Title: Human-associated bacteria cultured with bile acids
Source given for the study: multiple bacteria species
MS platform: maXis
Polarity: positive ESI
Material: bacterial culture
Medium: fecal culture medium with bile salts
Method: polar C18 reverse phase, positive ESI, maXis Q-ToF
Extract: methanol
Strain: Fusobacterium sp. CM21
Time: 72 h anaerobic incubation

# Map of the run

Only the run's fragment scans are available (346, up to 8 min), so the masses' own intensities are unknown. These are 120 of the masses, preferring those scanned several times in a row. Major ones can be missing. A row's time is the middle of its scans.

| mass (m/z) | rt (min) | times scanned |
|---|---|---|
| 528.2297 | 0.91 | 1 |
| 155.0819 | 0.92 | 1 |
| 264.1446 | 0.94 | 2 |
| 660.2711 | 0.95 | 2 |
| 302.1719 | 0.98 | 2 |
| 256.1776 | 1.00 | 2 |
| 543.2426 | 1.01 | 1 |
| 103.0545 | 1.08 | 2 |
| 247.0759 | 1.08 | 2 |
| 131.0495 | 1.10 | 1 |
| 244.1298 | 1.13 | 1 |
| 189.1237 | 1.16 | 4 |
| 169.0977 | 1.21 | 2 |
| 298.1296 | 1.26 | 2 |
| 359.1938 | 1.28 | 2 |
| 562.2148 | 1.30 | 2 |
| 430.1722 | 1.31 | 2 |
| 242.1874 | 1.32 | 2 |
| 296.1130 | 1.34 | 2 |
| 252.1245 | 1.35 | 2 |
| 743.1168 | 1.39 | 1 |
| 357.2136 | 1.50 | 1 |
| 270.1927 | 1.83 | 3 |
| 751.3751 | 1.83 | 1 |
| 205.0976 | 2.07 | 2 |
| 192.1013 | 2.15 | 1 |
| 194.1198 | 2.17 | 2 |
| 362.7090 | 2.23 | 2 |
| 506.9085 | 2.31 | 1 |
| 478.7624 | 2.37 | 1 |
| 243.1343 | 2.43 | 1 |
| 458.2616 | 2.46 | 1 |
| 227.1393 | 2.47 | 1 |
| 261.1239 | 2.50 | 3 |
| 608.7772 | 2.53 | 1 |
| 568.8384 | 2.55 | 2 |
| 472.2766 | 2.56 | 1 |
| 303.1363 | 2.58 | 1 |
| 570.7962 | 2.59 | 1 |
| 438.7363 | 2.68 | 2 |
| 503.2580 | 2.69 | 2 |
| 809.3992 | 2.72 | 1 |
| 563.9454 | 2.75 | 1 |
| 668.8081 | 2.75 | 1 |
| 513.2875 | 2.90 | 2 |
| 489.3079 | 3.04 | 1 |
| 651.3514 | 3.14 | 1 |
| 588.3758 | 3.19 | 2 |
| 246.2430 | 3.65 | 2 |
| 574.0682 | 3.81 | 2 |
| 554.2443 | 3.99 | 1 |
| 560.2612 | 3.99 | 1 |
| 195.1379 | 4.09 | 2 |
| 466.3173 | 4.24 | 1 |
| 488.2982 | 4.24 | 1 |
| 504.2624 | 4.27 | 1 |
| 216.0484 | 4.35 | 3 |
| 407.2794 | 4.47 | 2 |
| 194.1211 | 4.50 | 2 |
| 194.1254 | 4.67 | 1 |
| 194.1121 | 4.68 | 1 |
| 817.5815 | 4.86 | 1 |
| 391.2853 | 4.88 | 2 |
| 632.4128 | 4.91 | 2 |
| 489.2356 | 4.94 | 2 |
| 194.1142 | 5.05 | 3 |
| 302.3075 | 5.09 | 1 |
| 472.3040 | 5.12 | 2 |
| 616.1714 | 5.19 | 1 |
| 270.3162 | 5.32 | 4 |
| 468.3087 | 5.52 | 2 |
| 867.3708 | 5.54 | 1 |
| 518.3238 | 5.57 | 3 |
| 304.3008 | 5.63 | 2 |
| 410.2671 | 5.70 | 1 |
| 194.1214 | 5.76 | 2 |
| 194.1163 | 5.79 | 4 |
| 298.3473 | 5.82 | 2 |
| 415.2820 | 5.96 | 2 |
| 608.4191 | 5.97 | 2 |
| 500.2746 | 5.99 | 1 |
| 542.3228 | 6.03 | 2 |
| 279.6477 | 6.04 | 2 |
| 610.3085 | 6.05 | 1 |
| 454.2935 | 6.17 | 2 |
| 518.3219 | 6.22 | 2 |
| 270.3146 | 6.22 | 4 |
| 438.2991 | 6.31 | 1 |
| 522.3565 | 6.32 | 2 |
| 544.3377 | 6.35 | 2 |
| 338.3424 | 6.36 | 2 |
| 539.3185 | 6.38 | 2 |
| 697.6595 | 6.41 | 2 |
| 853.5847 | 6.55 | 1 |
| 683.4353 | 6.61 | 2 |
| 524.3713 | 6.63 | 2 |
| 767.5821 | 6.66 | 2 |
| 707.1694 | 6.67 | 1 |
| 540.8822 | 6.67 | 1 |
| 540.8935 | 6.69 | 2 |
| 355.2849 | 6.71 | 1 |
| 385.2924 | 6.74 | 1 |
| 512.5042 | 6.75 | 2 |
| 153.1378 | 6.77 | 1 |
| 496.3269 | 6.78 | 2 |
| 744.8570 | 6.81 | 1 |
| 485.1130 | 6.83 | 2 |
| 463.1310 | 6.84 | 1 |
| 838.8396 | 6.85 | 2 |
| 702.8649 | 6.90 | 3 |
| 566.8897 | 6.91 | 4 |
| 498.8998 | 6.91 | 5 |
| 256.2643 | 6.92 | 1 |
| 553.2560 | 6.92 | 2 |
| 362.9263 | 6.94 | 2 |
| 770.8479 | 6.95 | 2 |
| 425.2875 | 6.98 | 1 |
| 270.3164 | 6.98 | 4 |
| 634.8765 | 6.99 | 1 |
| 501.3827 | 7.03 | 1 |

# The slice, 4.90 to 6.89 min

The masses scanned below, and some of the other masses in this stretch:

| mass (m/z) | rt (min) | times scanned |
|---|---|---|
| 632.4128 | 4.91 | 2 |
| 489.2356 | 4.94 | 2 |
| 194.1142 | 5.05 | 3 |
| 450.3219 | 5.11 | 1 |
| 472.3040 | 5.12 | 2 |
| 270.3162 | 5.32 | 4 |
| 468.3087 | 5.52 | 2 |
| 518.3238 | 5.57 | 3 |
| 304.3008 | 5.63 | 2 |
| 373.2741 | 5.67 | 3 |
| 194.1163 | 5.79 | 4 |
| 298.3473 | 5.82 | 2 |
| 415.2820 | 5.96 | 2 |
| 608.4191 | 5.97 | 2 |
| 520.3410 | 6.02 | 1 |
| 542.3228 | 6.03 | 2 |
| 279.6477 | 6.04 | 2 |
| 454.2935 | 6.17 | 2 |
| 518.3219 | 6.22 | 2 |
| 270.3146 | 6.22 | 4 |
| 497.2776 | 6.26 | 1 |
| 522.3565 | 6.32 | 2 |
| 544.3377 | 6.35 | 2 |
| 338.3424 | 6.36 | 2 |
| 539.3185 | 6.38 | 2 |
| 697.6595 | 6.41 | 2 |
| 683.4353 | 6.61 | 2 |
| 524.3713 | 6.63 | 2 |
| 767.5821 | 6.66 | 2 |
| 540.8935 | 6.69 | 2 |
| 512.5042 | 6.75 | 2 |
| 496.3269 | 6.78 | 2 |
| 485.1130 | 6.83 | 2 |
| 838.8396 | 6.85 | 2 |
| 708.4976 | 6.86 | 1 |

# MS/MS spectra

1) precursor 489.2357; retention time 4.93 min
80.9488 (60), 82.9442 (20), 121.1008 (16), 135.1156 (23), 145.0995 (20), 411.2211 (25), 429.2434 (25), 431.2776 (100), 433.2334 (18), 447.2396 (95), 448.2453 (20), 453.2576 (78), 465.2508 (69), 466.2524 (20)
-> By mass alone: 121.1008 C9H13+.

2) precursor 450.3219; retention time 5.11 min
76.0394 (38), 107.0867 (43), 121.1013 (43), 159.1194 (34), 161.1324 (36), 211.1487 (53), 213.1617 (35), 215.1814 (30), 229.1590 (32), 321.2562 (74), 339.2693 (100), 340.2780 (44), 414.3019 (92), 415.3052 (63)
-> glycodeoxycholic acid, CC(CCC(=O)NCC(=O)O)C1CCC2C3CCC4CC(O)CCC4(C)C3CC(O)C12C or a close isomer (C26H43NO5, [M+H]+). Confidence 0.96. Class: Steroids and steroid derivatives.
Annotated peaks: 76.0394 = C2H6NO2+ | 107.0867 = C8H11+ | 121.1013 = C9H13+ | 161.1324 = C12H17+ | 211.1487 = C16H19+ | 215.1814 = C16H23+ | 229.1590 = C16H21O+ | 339.2693 = C24H35O+ | 340.2780 = C24H36O+• | 414.3019 = C26H40NO3+ (2 H2O lost)
Possible structures for C26H43NO5 [M+H]+ (probability): glycodeoxycholic acid, CC(CCC(=O)NCC(=O)O)C1CCC2C3CCC4CC(O)CCC4(C)C3CC(O)C12C (0.47) | Glycoursodeoxycholic acid, CC(CCC(=O)NCC(=O)O)C1CCC2C3C(O)CC4CC(O)CCC4(C)C3CCC12C (0.11) | Glycohyodeoxycholic acid, CC(CCC(=O)NCC(=O)O)C1CCC2C3CC(O)C4CC(O)CCC4(C)C3CCC12C (0.05) | something else (0.37)

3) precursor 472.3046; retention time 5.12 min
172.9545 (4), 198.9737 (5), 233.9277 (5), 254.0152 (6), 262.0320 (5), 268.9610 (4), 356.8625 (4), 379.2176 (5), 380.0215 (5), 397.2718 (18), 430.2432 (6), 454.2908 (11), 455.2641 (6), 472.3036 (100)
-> Appears at about the same time as scan 2, and the two masses fit one molecule, C26H43NO5, as [M+H]+ there and [M+Na]+ here. [M+Na]+ of C26H43NO5; a weak lead is glycodeoxycholic acid, CC(CCC(=O)NCC(=O)O)C1CCC2C3CCC4CC(O)CCC4(C)C3CC(O)C12C or something close to it.

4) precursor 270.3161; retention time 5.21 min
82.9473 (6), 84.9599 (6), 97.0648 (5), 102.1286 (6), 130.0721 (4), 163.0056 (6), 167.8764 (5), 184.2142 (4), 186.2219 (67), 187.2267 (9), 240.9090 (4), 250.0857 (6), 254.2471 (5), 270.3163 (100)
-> Composition C18H40N+; not identified further. Confidence 0.97. Class: Organonitrogen compounds. A better scan would help confirm this.
Annotated peaks: 102.1286 = C6H16N+ (C12H24 lost) | 186.2219 = C12H28N+ (C6H12 lost) | 270.3163 = C18H40N+ (precursor)

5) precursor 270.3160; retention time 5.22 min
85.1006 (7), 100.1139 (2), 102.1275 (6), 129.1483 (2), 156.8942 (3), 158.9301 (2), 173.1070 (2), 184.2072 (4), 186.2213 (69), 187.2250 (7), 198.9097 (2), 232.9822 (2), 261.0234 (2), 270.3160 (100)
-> Composition C18H40N+; not identified further. Confidence 0.98. Class: Organonitrogen compounds. A better scan would help confirm this.
Annotated peaks: 85.1006 = C6H13+ (C12H27N lost) | 102.1275 = C6H16N+ (C12H24 lost) | 184.2072 = C12H26N+ (C6H14 lost) | 186.2213 = C12H28N+ (C6H12 lost) | 270.3160 = C18H40N+ (precursor)

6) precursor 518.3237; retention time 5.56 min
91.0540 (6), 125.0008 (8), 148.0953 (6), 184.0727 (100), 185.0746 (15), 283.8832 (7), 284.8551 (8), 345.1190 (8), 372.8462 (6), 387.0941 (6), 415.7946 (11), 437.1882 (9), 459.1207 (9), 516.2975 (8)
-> Best ion formula, uncertain: C26H49NO7P+. Confidence 0.89. Class: Glycerophospholipids.
Annotated peaks: 91.0540 = C7H7+ | 125.0008 = C2H6O4P+

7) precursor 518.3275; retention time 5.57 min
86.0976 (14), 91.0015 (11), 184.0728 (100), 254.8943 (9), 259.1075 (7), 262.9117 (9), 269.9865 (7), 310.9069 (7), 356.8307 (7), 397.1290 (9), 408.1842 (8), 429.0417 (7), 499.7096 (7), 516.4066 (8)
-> Tentatively the lipid LPC 18:3 (C26H48NO7P, [M+H]+). A better scan would help confirm this. Confidence 0.52.
Annotated peaks: 86.0976 = C5H12N+ | 184.0728 = C5H15NO4P+

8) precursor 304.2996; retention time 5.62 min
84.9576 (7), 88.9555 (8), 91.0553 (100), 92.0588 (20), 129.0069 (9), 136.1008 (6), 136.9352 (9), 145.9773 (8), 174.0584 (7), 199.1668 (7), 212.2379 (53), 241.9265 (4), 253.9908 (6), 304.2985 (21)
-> Likely Benzododecinium, CCCCCCCCCCCC[N+](C)(C)Cc1ccccc1 or a close isomer (C21H38N, [M]+). A better scan would help confirm this. Confidence 0.87.
Annotated peaks: 91.0553 = C7H7+ | 212.2379 = C14H30N+ (C7H8 lost) | 304.2985 = C21H38N+ (precursor)

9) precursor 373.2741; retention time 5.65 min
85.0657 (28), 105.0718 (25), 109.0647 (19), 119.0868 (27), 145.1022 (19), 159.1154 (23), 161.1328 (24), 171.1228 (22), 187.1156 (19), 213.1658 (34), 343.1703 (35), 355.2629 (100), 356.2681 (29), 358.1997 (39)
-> Composition C24H37O3+; not identified further.

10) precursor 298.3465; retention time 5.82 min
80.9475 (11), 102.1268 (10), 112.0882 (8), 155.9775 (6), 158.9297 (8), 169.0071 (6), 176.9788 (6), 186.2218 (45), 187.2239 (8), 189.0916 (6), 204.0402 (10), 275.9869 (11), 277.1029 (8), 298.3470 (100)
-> Best ion formula, uncertain: C20H44N+.

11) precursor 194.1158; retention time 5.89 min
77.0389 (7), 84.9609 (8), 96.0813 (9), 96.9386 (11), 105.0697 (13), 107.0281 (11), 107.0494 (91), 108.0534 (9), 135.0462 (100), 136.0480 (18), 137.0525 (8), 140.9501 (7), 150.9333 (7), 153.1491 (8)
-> By mass alone: 105.0697 C8H9+, 96.0813 C6H10N+.

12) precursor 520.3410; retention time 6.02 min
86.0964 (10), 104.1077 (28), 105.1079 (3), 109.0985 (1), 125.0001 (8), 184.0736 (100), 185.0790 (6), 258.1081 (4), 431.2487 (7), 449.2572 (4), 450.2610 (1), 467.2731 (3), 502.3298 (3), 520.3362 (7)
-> LPC 18:2, C26H50NO7P, [M+H]+; lysophosphatidylcholine by its class-specific fragments.
Annotated peaks: 86.0964 = C5H12N+ | 104.1077 = C5H14NO+ | 125.0001 = C2H6O4P+ | 184.0736 = C5H15NO4P+ | 520.3362 = C26H51NO7P+ (precursor)

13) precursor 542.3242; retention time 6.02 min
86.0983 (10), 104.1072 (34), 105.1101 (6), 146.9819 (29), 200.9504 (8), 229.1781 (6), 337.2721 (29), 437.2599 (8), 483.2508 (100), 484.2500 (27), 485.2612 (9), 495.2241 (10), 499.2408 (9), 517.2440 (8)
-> Appears at about the same time as scan 12, and together they fit one molecule, C26H50NO7P, as [M+H]+ there and [M+Na]+ here. Tentatively the lipid LPC 18:2 (C26H50NO7P, [M+Na]+). A better scan would help confirm this. Confidence 0.54.
Annotated peaks: 104.1072 = C5H14NO+ | 146.9819 = C2H5NaO4P+ | 337.2721 = C19H38NaO3+ | 483.2508 = C23H41NaO7P+ (C3H9N lost)

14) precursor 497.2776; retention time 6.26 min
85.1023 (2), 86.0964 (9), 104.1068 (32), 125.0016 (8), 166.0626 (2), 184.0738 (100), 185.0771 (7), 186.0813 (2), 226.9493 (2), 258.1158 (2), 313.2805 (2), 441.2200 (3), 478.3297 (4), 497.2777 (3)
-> By mass alone: 104.1068 C5H14NO+, 86.0964 C5H12N+. Commonly read as 104.1068 (choline), though other structures fit.

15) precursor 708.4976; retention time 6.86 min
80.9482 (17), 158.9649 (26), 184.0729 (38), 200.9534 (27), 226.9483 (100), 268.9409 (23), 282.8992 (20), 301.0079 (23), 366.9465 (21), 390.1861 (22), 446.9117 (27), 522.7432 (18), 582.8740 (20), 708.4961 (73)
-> Best ion formula, uncertain: C40H71NO7P+. A better scan would help confirm this.

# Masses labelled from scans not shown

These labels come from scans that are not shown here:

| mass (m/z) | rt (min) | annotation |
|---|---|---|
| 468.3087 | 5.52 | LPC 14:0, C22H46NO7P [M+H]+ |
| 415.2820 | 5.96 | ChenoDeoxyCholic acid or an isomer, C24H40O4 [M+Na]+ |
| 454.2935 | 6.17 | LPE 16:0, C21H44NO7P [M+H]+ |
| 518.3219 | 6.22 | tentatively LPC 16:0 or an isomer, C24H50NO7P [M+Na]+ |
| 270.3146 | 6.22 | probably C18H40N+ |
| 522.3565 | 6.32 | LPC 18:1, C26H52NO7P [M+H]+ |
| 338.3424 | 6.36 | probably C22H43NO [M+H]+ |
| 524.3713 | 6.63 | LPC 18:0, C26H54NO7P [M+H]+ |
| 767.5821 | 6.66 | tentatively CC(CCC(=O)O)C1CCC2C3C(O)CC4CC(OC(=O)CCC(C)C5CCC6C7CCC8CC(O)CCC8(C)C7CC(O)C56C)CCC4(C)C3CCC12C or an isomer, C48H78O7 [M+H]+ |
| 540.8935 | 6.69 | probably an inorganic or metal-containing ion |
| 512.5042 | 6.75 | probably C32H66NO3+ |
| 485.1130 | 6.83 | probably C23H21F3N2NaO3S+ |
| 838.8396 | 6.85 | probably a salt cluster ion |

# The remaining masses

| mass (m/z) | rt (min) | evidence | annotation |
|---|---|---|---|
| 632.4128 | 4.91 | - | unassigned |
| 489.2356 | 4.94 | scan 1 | unassigned |
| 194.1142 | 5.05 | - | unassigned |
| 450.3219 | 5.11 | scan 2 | glycodeoxycholic acid or an isomer, C26H43NO5 [M+H]+ |
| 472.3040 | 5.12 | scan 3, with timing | probably [M+Na]+ of the molecule that gives 450.3219 (glycodeoxycholic acid or an isomer) |
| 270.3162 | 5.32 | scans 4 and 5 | probably C18H40N+ |
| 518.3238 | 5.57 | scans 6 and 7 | tentatively LPC 18:3, C26H48NO7P [M+H]+ |
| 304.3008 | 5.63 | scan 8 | likely Benzododecinium or an isomer, C21H38N [M]+, usually a lab contaminant |
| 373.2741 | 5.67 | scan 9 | probably C24H37O3+ |
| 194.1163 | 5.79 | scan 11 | unassigned |
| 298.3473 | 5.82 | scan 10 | tentatively C20H44N+ |
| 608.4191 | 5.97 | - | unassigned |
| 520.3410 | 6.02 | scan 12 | LPC 18:2, C26H50NO7P [M+H]+ |
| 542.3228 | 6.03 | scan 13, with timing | probably [M+Na]+ of the molecule that gives 520.3410 (LPC 18:2) |
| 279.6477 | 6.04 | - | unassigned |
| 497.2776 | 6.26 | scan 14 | unassigned |
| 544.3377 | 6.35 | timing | probably [M+Na]+ of the molecule that gives 522.3565 (LPC 18:1) |
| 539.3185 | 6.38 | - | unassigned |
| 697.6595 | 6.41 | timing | probably [2M+Na]+ of the molecule that gives 338.3424 (C22H43NO) |
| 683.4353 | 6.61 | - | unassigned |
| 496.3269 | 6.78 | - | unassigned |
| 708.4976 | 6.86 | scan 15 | tentatively C40H71NO7P+ |

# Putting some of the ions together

- At 5.11 min, 2 masses probably come from one molecule, glycodeoxycholic acid or an isomer (C26H43NO5): 450.3219 [M+H]+ and 472.3040 [M+Na]+.
- At 6.02 min, 2 masses probably come from one molecule, LPC 18:2 (C26H50NO7P): 520.3410 [M+H]+ and 542.3228 [M+Na]+.
- At 6.32 min, 2 masses probably come from one molecule, LPC 18:1 (C26H52NO7P): 522.3565 [M+H]+ and 544.3377 [M+Na]+.
- At 6.36 min, 2 masses probably come from one molecule, C22H43NO: 338.3424 [M+H]+ and 697.6595 [2M+Na]+.